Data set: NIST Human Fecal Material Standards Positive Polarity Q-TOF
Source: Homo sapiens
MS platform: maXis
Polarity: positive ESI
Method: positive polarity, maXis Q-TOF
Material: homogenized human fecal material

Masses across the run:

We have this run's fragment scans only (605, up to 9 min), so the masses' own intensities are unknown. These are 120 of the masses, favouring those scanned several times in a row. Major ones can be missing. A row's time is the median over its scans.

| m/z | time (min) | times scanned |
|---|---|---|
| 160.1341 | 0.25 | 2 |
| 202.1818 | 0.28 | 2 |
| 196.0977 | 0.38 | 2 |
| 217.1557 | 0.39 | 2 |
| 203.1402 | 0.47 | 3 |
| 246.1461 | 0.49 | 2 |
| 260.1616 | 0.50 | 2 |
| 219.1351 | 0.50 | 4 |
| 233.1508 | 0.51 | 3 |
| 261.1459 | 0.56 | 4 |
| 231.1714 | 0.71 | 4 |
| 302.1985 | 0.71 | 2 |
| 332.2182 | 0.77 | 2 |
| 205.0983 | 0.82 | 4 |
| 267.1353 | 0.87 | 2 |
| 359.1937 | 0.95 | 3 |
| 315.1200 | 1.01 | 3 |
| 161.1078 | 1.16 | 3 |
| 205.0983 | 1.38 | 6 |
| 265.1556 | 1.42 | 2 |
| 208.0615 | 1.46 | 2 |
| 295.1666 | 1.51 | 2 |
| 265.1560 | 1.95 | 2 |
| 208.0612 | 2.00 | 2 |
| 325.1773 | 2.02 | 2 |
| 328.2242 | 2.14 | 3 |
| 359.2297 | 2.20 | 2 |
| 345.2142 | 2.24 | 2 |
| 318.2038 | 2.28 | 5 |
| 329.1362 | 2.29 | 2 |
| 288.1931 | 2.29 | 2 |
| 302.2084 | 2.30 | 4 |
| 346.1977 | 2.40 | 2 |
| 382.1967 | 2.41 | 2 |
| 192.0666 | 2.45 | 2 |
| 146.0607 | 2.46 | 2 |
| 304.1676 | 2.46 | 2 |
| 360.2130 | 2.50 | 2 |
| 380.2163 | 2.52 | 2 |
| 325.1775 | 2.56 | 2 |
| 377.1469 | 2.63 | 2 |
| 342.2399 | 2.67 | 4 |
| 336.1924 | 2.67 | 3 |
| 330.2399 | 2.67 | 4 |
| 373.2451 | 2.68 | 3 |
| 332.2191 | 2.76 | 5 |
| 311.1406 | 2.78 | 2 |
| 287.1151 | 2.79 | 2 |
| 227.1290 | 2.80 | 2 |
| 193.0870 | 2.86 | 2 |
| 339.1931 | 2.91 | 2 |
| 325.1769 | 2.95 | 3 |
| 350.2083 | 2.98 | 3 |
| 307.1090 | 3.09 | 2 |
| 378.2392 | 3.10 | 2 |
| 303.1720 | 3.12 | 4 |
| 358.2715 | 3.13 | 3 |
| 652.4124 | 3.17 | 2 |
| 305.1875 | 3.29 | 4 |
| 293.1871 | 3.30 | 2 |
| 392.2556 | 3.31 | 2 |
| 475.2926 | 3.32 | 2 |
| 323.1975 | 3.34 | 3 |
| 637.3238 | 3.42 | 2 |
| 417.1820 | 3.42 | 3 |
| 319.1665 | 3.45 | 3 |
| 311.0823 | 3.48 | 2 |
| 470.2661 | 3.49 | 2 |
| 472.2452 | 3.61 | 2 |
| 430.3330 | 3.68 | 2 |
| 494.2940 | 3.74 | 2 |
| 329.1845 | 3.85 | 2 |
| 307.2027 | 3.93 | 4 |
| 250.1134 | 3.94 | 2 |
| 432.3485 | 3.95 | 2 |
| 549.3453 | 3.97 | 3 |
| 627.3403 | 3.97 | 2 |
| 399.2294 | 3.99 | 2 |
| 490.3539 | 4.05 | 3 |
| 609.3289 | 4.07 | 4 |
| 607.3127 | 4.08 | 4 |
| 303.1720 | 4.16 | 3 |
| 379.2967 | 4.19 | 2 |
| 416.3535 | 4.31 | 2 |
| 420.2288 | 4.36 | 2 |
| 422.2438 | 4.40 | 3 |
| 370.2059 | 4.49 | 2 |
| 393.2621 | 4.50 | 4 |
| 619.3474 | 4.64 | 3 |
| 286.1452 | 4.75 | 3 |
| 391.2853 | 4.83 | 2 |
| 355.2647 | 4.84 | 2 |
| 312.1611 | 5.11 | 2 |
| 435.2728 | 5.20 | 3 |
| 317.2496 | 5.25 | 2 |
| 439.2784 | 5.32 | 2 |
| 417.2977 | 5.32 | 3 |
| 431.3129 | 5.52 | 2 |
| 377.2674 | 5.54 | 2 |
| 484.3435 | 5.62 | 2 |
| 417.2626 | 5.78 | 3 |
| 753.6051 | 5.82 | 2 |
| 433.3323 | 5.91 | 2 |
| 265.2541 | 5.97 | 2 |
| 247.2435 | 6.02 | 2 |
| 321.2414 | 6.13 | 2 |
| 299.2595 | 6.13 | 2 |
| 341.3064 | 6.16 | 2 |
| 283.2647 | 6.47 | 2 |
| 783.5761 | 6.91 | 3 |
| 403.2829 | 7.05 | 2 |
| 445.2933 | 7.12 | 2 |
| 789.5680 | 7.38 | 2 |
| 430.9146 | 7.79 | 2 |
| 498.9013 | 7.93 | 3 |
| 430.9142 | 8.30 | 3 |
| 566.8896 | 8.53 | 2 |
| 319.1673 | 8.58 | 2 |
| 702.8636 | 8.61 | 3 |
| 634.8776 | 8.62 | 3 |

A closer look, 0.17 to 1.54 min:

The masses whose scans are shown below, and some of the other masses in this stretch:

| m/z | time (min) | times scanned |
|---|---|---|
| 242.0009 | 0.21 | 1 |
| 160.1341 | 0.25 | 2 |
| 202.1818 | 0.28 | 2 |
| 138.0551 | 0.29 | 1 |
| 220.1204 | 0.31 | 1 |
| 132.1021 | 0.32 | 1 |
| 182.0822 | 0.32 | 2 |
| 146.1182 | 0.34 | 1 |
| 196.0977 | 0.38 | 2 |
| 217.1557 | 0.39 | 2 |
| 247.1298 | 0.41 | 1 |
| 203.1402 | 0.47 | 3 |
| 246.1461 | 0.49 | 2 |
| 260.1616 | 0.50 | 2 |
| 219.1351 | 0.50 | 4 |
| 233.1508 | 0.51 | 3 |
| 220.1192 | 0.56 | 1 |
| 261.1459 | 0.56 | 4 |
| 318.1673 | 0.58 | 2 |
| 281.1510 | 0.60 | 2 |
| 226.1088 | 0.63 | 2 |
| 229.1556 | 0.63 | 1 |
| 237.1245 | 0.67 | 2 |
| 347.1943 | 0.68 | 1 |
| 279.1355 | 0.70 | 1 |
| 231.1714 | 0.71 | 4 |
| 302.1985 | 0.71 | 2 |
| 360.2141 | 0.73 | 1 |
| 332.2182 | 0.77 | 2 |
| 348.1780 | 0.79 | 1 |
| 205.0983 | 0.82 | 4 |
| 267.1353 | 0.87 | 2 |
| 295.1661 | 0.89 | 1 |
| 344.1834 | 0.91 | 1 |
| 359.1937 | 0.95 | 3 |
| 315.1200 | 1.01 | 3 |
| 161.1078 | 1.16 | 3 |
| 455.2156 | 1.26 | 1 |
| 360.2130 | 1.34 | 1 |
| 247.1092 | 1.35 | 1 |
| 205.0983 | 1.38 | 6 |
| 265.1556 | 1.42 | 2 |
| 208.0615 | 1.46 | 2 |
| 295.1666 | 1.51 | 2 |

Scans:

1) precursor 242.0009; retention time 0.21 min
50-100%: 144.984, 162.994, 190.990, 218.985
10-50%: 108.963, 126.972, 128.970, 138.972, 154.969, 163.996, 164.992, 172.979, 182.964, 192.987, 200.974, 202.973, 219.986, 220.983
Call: Likely inorganic or metal-containing ion.

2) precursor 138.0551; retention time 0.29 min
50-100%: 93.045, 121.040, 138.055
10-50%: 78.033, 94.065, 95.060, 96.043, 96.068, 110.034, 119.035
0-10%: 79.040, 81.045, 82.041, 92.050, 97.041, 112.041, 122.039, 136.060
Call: Ion formula probably C7H8NO2+. Much of the strong signal is not assigned to this ion.

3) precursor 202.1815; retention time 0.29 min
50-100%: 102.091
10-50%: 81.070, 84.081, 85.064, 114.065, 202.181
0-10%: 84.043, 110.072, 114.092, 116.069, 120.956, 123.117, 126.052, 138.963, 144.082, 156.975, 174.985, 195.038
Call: C11H24NO2+; most likely C11H23NO2 as [M+H]+. No structure assigned.
Peak assignments:
202.181 C11H24NO2+ (precursor)
123.117 C9H15+
114.092 C6H12NO+ (loss of C5H12O)
102.091 C5H12NO+
85.064 C5H9O+
84.081 C5H10N+
81.070 C6H9+
Chance of each structure for C11H23NO2 [M+H]+:
4-Hydroxy-1-(2-hydroxyethyl)-2,2,6,6-tetramethylpiperidine, CC1(C)CC(O)CC(C)(C)N1CCO: 32%
1-(1-hydroxyethyl)-2,2,6,6-tetramethylpiperidin-4-ol, CC(O)N1C(C)(C)CC(O)CC1(C)C: 6%
something else: 62%

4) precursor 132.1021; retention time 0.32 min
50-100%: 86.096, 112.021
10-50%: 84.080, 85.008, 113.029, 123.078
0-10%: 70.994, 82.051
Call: Ion formula C6H14NO2+; adduct and structure open. This scan alone may not settle the call. Much of the strong signal is not assigned to this ion.

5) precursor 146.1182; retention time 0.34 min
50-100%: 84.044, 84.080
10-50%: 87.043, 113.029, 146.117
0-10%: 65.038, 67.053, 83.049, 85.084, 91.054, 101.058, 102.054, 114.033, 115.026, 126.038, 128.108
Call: Ion formula C7H16NO2+; adduct and structure open.

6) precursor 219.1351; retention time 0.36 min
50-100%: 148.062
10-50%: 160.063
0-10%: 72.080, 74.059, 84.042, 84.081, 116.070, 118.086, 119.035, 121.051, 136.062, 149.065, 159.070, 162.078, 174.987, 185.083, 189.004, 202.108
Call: Ion formula C9H19N2O4+; adduct and structure open. This scan alone may not settle the call.

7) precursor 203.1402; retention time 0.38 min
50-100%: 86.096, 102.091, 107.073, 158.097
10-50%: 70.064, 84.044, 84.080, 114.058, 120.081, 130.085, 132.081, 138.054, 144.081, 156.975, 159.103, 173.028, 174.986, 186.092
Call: Ion formula probably C9H19N2O3+.
Peak assignments:
132.081 C9H10N+
130.085 C6H12NO2+ (loss of C3H7NO)
120.081 C8H10N+
107.073 C7H9N+•
102.091 C5H12NO+
86.096 C5H12N+
84.080 C5H10N+
84.044 C4H6NO+

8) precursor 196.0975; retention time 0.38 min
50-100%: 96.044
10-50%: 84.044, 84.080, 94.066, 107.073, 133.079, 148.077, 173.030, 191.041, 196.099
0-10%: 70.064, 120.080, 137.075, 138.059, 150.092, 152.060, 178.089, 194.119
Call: C10H14NO3+; most likely C10H13NO3 as [M+H]+. No structure assigned.
Peak assignments:
196.099 C10H14NO3+ (precursor)
150.092 C9H12NO+ (loss of CH2O2)
120.080 C8H10N+ (loss of C2H4O3)
107.073 C7H9N+•
96.044 C5H6NO+
94.066 C6H8N+
84.044 C4H6NO+

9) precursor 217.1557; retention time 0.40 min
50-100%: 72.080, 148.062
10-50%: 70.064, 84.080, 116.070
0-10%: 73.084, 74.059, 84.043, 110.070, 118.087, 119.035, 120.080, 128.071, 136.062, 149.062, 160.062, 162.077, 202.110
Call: C10H21N2O3+; most likely C10H20N2O3 as [M+H]+. No structure assigned. This scan alone may not settle the call.
Peak assignments:
116.070 C5H10NO2+
84.080 C5H10N+
74.059 C3H8NO+
72.080 C4H10N+

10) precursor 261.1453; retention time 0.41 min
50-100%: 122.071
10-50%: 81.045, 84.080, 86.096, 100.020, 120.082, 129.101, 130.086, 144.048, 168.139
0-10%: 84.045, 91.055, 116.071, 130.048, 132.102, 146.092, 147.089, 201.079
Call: Ion formula probably C11H21N2O5+.

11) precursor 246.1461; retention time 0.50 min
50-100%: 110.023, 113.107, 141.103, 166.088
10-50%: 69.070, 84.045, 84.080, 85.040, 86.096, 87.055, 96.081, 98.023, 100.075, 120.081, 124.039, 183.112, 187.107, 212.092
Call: [M+H]+ of C10H19N3O4; a weak lead is Asn-Leu, CC(C)CC(NC(=O)C(N)CC(N)=O)C(=O)O or something close to it.
Peak assignments:
187.107 C8H15N2O3+ (loss of C2H5NO)
141.103 C7H13N2O+
124.039 C6H6NO2+
120.081 C8H10N+
113.107 C6H13N2+
110.023 C5H4NO2+
100.075 C5H10NO+
98.023 C4H4NO2+
96.081 C6H10N+
87.055 C3H7N2O+
86.096 C5H12N+
85.040 C3H5N2O+
84.080 C5H10N+
84.045 C4H6NO+
69.070 C5H9+

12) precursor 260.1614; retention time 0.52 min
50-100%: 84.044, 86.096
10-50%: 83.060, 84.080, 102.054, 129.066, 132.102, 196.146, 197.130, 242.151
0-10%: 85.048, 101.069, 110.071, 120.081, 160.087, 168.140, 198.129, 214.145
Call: [M+H]+ of C11H21N3O4; a weak lead is Gln-Leu, CC(C)CC(NC(=O)C(N)CCC(N)=O)C(=O)O or something close to it.
Peak assignments:
242.151 C11H20N3O3+ (loss of H2O)
197.130 C10H17N2O2+ (loss of CH5NO2)
196.146 C10H18N3O+ (loss of CH2O2 + H2O)
132.102 C6H14NO2+
129.066 C5H9N2O2+
120.081 C8H10N+
102.054 C4H8NO2+
86.096 C5H12N+
84.080 C5H10N+
84.044 C4H6NO+
83.060 C4H7N2+

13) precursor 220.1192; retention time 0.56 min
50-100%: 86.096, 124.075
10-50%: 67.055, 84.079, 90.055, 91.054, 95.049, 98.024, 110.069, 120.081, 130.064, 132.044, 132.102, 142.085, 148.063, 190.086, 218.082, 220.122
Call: Tentatively pantothenic acid, CC(C)(CO)C(O)C(=O)NCCC(=O)O (C9H17NO5, [M+H]+).
Peak assignments:
132.102 C6H14NO2+ (loss of C3H4O3)
132.044 C8H6NO+
124.075 C7H10NO+
120.081 C8H10N+
98.024 C4H4NO2+
95.049 C6H7O+
91.054 C7H7+
90.055 C3H8NO2+
86.096 C5H12N+
67.055 C5H7+
Chance of each structure for C9H17NO5 [M+H]+:
pantothenic acid, CC(C)(CO)C(O)C(=O)NCCC(=O)O: 56%
something else: 44%

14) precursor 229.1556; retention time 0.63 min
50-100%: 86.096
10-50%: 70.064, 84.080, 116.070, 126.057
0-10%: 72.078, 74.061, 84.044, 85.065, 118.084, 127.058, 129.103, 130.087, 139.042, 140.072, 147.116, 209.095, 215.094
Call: C11H21N2O3+; most likely C11H20N2O3 as [M+H]+. No structure assigned.
Peak assignments:
130.087 C6H12NO2+ (loss of C5H9NO)
129.103 C6H13N2O+
116.070 C5H10NO2+
86.096 C5H12N+
84.044 C4H6NO+
74.061 C3H8NO+

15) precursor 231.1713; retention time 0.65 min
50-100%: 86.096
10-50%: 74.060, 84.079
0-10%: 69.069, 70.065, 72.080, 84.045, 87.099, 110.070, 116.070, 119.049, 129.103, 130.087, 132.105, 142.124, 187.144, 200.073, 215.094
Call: [M+H]+ of C11H22N2O3; a weak lead is H-Ile-Val-OH, CCC(C)C(N)C(=O)NC(C(=O)O)C(C)C or something close to it.
Peak assignments:
86.096 C5H12N+
74.060 C3H8NO+
72.080 C4H10N+
70.065 C4H8N+
Chance of each structure for C11H22N2O3 [M+H]+:
H-Ile-Val-OH, CCC(C)C(N)C(=O)NC(C(=O)O)C(C)C: 11%
Leucylvaline, CC(C)CC(N)C(=O)NC(C(=O)O)C(C)C: 9%
something else: 80%

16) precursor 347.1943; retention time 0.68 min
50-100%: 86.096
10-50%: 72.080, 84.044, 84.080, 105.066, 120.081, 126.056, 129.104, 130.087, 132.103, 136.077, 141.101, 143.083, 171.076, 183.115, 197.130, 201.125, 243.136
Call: Ion formula probably C14H27N4O6+. The call may need more than this one scan.
Peak assignments:
201.125 C12H15N3+•
197.130 C10H17N2O2+
171.076 C7H11N2O3+
143.083 C6H11N2O2+
132.103 C6H14NO2+
130.087 C6H12NO2+
126.056 C6H8NO2+
120.081 C8H10N+
105.066 C3H9N2O2+
86.096 C5H12N+
84.044 C4H6NO+
72.080 C4H10N+

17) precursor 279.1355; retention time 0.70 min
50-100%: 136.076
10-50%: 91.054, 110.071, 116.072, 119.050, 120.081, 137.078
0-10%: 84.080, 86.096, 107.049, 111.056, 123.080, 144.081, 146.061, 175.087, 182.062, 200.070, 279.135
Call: Likely tyrosyl-proline, NC(Cc1ccc(O)cc1)C(=O)N1CCCC1C(=O)O or a close isomer (C14H18N2O4, [M+H]+).
Peak assignments:
279.135 C14H19N2O4+ (precursor)
200.070 C12H10NO2+
175.087 C10H11N2O+
146.061 C9H8NO+
144.081 C10H10N+
136.076 C8H10NO+
123.080 C8H11O+
120.081 C8H10N+
119.050 C8H7O+
116.072 C5H10NO2+
111.056 C5H7N2O+
107.049 C7H7O+
91.054 C7H7+
86.096 C5H12N+

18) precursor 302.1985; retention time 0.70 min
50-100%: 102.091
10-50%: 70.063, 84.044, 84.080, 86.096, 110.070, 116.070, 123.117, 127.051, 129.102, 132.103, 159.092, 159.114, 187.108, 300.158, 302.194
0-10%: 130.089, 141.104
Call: Ion formula probably C15H28NO5+. This scan alone may not settle the call.
Peak assignments:
302.194 C15H28NO5+ (precursor)
132.103 C6H14NO2+
123.117 C9H15+
116.070 C5H10NO2+
102.091 C5H12NO+
86.096 C5H12N+
84.080 C5H10N+
84.044 C4H6NO+
Chance of each structure for C15H27NO5 [M+H]+:
CCON1C(C)(C)CC(OC(=O)CCC(=O)O)CC1(C)C: 10%
CC1(C)CC(OC(=O)CCC(=O)O)CC(C)(C)N1CCO: 4%
CC(CC=O)CN(C(=O)OC(C)(C)C)C(=O)OC(C)(C)C: 3%
something else: 83%

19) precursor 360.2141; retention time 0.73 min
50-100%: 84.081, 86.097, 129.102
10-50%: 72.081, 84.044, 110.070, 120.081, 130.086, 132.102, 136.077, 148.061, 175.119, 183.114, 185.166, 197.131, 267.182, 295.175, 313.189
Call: Ion formula probably C16H30N3O6+.
Peak assignments:
267.182 C12H27O6+ (loss of C4H3N3)
185.166 C10H21N2O+
183.114 C9H15N2O2+
148.061 C5H10NO4+
136.077 C8H10NO+
132.102 C6H14NO2+
130.086 C6H12NO2+
129.102 C6H13N2O+
120.081 C8H10N+
86.097 C5H12N+
84.081 C5H10N+
84.044 C4H6NO+
72.081 C4H10N+
Chance of each structure for C16H29N3O6 [M+H]+:
Val-Ile-Glu, CCC(C)C(NC(=O)C(N)C(C)C)C(=O)NC(CCC(=O)O)C(=O)O: 13%
Leu-Glu-Val, CC(C)CC(N)C(=O)NC(CCC(=O)O)C(=O)NC(C(=O)O)C(C)C: 9%
Ile-Val-Glu, CCC(C)C(N)C(=O)NC(C(=O)NC(CCC(=O)O)C(=O)O)C(C)C: 7%
something else: 71%

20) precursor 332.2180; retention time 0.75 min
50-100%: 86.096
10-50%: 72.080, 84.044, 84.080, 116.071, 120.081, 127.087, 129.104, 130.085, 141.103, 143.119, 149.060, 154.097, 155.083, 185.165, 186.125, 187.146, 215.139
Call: C15H30N3O5+; most likely C15H29N3O5 as [M+H]+. No structure assigned. This scan alone may not settle the call.
Peak assignments:
215.139 C10H19N2O3+
186.125 C8H16N3O2+
185.165 C10H21N2O+
154.097 C7H12N3O+
149.060 C9H9O2+
143.119 C7H15N2O+
141.103 C7H13N2O+
127.087 C6H11N2O+
120.081 C8H10N+
116.071 C5H10NO2+
86.096 C5H12N+
84.080 C5H10N+
84.044 C4H6NO+
72.080 C4H10N+
Chance of each structure for C15H29N3O5 [M+H]+:
Val-Ile-Thr, CCC(C)C(NC(=O)C(N)C(C)C)C(=O)NC(C(=O)O)C(C)O: 5%
Val-Leu-Thr, CC(C)CC(NC(=O)C(N)C(C)C)C(=O)NC(C(=O)O)C(C)O: 3%
Leu-Ser-Ile, CCC(C)C(NC(=O)C(CO)NC(=O)C(N)CC(C)C)C(=O)O: 3%
Leu-Val-Thr, CC(C)CC(N)C(=O)NC(C(=O)NC(C(=O)O)C(C)O)C(C)C: 3%
something else: 86%

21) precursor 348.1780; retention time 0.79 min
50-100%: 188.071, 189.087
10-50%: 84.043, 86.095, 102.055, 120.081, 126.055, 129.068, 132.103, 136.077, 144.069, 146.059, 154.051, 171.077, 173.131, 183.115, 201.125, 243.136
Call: C14H26N3O7+; most likely C14H25N3O7 as [M+H]+. No structure assigned.
Peak assignments:
243.136 C11H19N2O4+
201.125 C9H17N2O3+
189.087 C7H13N2O4+
188.071 C11H10NO2+
171.077 C7H11N2O3+
154.051 C7H8NO3+
144.069 C9H8N2+•
136.077 C8H10NO+
126.055 C6H8NO2+
120.081 C8H10N+
102.055 C4H8NO2+
Chance of each structure for C14H25N3O7 [M+H]+:
Ser-Glu-Ile, CCC(C)C(NC(=O)C(CCC(=O)O)NC(=O)C(N)CO)C(=O)O: 15%
Ser-Glu-Leu, CC(C)CC(NC(=O)C(CCC(=O)O)NC(=O)C(N)CO)C(=O)O: 7%
something else: 78%

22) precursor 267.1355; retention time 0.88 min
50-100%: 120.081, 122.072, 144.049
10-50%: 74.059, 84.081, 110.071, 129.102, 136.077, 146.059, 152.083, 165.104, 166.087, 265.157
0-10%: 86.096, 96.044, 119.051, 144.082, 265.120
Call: Ion formula probably C13H19N2O4+.

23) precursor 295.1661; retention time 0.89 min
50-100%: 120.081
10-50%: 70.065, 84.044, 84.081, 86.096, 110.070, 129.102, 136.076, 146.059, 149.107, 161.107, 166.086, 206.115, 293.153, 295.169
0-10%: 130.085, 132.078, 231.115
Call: C15H23N2O4+; most likely C15H22N2O4 as [M+H]+. No structure assigned.
Peak assignments:
295.169 C15H23N2O4+ (precursor)
166.086 C9H12NO2+
161.107 C10H13N2+
149.107 C9H13N2+
136.076 C8H10NO+
130.085 C6H12NO2+
129.102 C6H13N2O+
120.081 C8H10N+
86.096 C5H12N+
84.081 C5H10N+
84.044 C4H6NO+
70.065 C4H8N+
Chance of each structure for C15H22N2O4 [M+H]+:
CC(C)C(NC(=O)C(O)C(N)Cc1ccccc1)C(=O)O: 10%
CC(O)C(C)C(N)C(=O)NC(Cc1ccccc1)C(=O)O: 6%
CC(C)(O)CC(N)C(=O)NC(Cc1ccccc1)C(=O)O (in silico): 4%
something else: 80%

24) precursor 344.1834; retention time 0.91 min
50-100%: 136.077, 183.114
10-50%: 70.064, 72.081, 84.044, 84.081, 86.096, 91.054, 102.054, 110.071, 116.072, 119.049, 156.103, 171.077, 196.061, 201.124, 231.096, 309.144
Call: Neutral losses: H2O + NH3 to 309.144. Small ions: 156.103 C8H14NO2+, 136.077 C8H10NO+, 116.072 C5H10NO2+, 110.071 C5H8N3+, 102.054 C4H8NO2+, 91.054 C7H7+, 86.096 C5H12N+, 84.081 C5H10N+, 84.044 C4H6NO+, 72.081 C4H10N+. Commonly read as 136.077 (tyrosine immonium), 110.071 (histidine immonium), 91.054 (benzyl or tropylium), though other structures fit. Tentative formulas, best first: C15H26N3O6+, score 0.33.

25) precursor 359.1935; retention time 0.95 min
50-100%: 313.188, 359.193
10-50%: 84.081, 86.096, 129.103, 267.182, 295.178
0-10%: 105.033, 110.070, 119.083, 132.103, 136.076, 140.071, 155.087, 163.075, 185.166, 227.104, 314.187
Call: Neutral losses: CH2O2 to 313.188. Small ions: 140.071 C7H10NO2+, 136.076 C8H10NO+, 132.103 C6H14NO2+, 129.103 C6H13N2O+, 86.096 C5H12N+, 84.081 C5H10N+. Commonly read as 86.096 (leucine or isoleucine immonium), 84.081 (lysine or pipecolate immonium), though other structures fit. Tentative formulas, best first: C15H27N4O6+, score 0.25.

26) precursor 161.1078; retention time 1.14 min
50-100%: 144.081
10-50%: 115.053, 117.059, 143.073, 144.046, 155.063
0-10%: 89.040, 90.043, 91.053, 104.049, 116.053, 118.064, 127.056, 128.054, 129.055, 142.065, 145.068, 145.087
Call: [M+H]+ of C10H12N2, probably Tryptamine, NCCc1c[nH]c2ccccc12.
Peak assignments:
144.081 C10H10N+ (loss of NH3)
143.073 C10H9N+•
Chance of each structure for C10H12N2 [M+H]+:
Tryptamine, NCCc1c[nH]c2ccccc12: 81%
something else: 19%

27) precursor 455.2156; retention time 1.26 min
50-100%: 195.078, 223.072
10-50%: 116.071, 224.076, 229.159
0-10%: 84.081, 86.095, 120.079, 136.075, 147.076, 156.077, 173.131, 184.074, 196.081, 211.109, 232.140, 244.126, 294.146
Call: Small ions: 147.076 C5H11N2O3+, 116.071 C5H10NO2+, 84.081 C5H10N+.

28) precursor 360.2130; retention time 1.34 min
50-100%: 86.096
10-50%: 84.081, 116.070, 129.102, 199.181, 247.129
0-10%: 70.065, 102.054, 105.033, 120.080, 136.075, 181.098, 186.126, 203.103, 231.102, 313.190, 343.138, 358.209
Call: Ion formula probably C16H30N3O6+. This scan alone may not settle the call.
Peak assignments:
247.129 C10H19N2O5+
231.102 C14H15O3+
203.103 C8H15N2O4+
199.181 C11H23N2O+
181.098 C9H13N2O2+
136.075 C8H10NO+
129.102 C6H13N2O+
120.080 C8H10N+
105.033 C7H5O+
86.096 C5H12N+
84.081 C5H10N+
70.065 C4H8N+
Chance of each structure for C16H29N3O6 [M+H]+:
Leu-Asp-Leu, CC(C)CC(N)C(=O)NC(CC(=O)O)C(=O)NC(CC(C)C)C(=O)O: 9%
Ile-Leu-Asp, CCC(C)C(N)C(=O)NC(CC(C)C)C(=O)NC(CC(=O)O)C(=O)O: 6%
Ile-Asp-Leu, CCC(C)C(N)C(=O)NC(CC(=O)O)C(=O)NC(CC(C)C)C(=O)O: 6%
Leu-Leu-Asp, CC(C)CC(N)C(=O)NC(CC(C)C)C(=O)NC(CC(=O)O)C(=O)O: 5%
Ile-Asp-Ile, CCC(C)C(N)C(=O)NC(CC(=O)O)C(=O)NC(C(=O)O)C(C)CC: 5%
something else: 69%

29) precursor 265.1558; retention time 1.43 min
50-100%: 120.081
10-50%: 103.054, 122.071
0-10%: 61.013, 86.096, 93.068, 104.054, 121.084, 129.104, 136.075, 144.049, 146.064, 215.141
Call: C14H21N2O3+; most likely C14H20N2O3 as [M+H]+. No structure assigned. This scan alone may not settle the call.
Peak assignments:
120.081 C8H10N+
103.054 C8H7+
Chance of each structure for C14H20N2O3 [M+H]+:
Phenylalanylvaline, CC(C)C(NC(=O)C(N)Cc1ccccc1)C(=O)O: 16%
Valylphenylalanine, CC(C)C(N)C(=O)NC(Cc1ccccc1)C(=O)O: 4%
something else: 80%

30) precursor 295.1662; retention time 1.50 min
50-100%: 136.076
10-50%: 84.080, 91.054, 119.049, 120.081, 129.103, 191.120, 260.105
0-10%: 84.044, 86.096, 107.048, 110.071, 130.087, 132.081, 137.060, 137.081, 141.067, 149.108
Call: Likely H-Tyr-Leu-OH, CC(C)CC(NC(=O)C(N)Cc1ccc(O)cc1)C(=O)O or a close isomer (C15H22N2O4, [M+H]+).
Peak assignments:
149.108 C9H13N2+
137.060 C8H9O2+
136.076 C8H10NO+
132.081 C9H10N+
130.087 C6H12NO2+
129.103 C6H13N2O+
120.081 C8H10N+
119.049 C8H7O+
91.054 C7H7+
86.096 C5H12N+
84.080 C5H10N+
84.044 C4H6NO+

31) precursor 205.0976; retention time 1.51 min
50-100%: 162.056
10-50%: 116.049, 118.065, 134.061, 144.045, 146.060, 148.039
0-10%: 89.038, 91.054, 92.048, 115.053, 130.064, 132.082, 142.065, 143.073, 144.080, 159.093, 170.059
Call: Tentatively Tryptophan, NC(Cc1c[nH]c2ccccc12)C(=O)O (C11H12N2O2, [M+H]+).
Peak assignments:
162.056 C9H8NO2+ (loss of C2H5N)
148.039 C8H6NO2+ (loss of C3H7N)
146.060 C9H8NO+ (loss of C2H5NO)
144.045 C9H6NO+ (loss of C2H7NO)
134.061 C8H8NO+ (loss of C3H5NO)
118.065 C8H8N+ (loss of C3H5NO2)
116.049 C8H6N+ (loss of C3H7NO2)
Chance of each structure for C11H12N2O2 [M+H]+:
Tryptophan, NC(Cc1c[nH]c2ccccc12)C(=O)O: 65%
something else: 35%

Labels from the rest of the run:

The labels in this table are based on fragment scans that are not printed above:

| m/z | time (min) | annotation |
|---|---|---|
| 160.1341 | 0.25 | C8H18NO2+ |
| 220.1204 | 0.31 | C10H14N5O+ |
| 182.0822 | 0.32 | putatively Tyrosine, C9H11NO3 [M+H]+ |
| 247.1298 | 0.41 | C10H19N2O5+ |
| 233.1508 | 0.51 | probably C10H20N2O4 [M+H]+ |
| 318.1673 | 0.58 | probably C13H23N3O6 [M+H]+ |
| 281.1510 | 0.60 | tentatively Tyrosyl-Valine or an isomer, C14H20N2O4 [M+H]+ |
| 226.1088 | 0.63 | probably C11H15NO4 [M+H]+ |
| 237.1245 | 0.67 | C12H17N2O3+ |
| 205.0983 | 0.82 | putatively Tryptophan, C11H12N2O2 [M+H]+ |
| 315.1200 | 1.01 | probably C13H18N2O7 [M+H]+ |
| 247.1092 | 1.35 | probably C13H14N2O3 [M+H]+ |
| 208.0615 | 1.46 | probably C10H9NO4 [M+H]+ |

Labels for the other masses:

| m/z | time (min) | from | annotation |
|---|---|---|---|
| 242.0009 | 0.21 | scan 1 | probably an inorganic or metal-containing ion |
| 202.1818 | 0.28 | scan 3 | probably C11H23NO2 [M+H]+ |
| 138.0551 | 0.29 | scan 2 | tentatively C7H8NO2+ (the spectrum may be mixed) |
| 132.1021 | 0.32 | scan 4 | probably C6H14NO2+ (the spectrum may be mixed) |
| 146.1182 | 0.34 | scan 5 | probably C7H16NO2+ |
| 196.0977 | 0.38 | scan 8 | probably C10H13NO3 [M+H]+ |
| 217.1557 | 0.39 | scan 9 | probably C10H20N2O3 [M+H]+ |
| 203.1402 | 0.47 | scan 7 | tentatively C9H19N2O3+ |
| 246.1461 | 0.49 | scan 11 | tentatively Asn-Leu or an isomer, C10H19N3O4 [M+H]+ |
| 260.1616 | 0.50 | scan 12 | tentatively Gln-Leu or an isomer, C11H21N3O4 [M+H]+ |
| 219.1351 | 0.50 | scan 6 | probably C9H19N2O4+ |
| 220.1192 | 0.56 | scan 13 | tentatively pantothenic acid, C9H17NO5 [M+H]+ |
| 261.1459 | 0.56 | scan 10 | tentatively C11H21N2O5+ |
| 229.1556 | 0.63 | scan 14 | probably C11H20N2O3 [M+H]+ |
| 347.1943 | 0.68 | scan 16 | tentatively C14H27N4O6+ |
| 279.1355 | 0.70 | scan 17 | likely tyrosyl-proline or an isomer, C14H18N2O4 [M+H]+ |
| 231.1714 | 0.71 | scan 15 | tentatively H-Ile-Val-OH or an isomer, C11H22N2O3 [M+H]+ |
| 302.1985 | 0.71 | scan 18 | tentatively C15H28NO5+ |
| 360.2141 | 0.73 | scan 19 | tentatively C16H30N3O6+ |
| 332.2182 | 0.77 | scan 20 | probably C15H29N3O5 [M+H]+ |
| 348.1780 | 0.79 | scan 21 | probably C14H25N3O7 [M+H]+ |
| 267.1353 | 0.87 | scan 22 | tentatively C13H19N2O4+ |
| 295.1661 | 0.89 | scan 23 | probably C15H22N2O4 [M+H]+ |
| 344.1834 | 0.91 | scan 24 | unassigned |
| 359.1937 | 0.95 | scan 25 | unassigned |
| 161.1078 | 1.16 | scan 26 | likely Tryptamine, C10H12N2 [M+H]+ |
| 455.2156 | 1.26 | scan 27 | unassigned |
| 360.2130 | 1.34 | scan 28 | tentatively C16H30N3O6+ |
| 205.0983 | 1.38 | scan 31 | tentatively Tryptophan, C11H12N2O2 [M+H]+ |
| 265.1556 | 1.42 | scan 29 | probably C14H20N2O3 [M+H]+ |
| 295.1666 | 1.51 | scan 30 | likely H-Tyr-Leu-OH or an isomer, C15H22N2O4 [M+H]+ |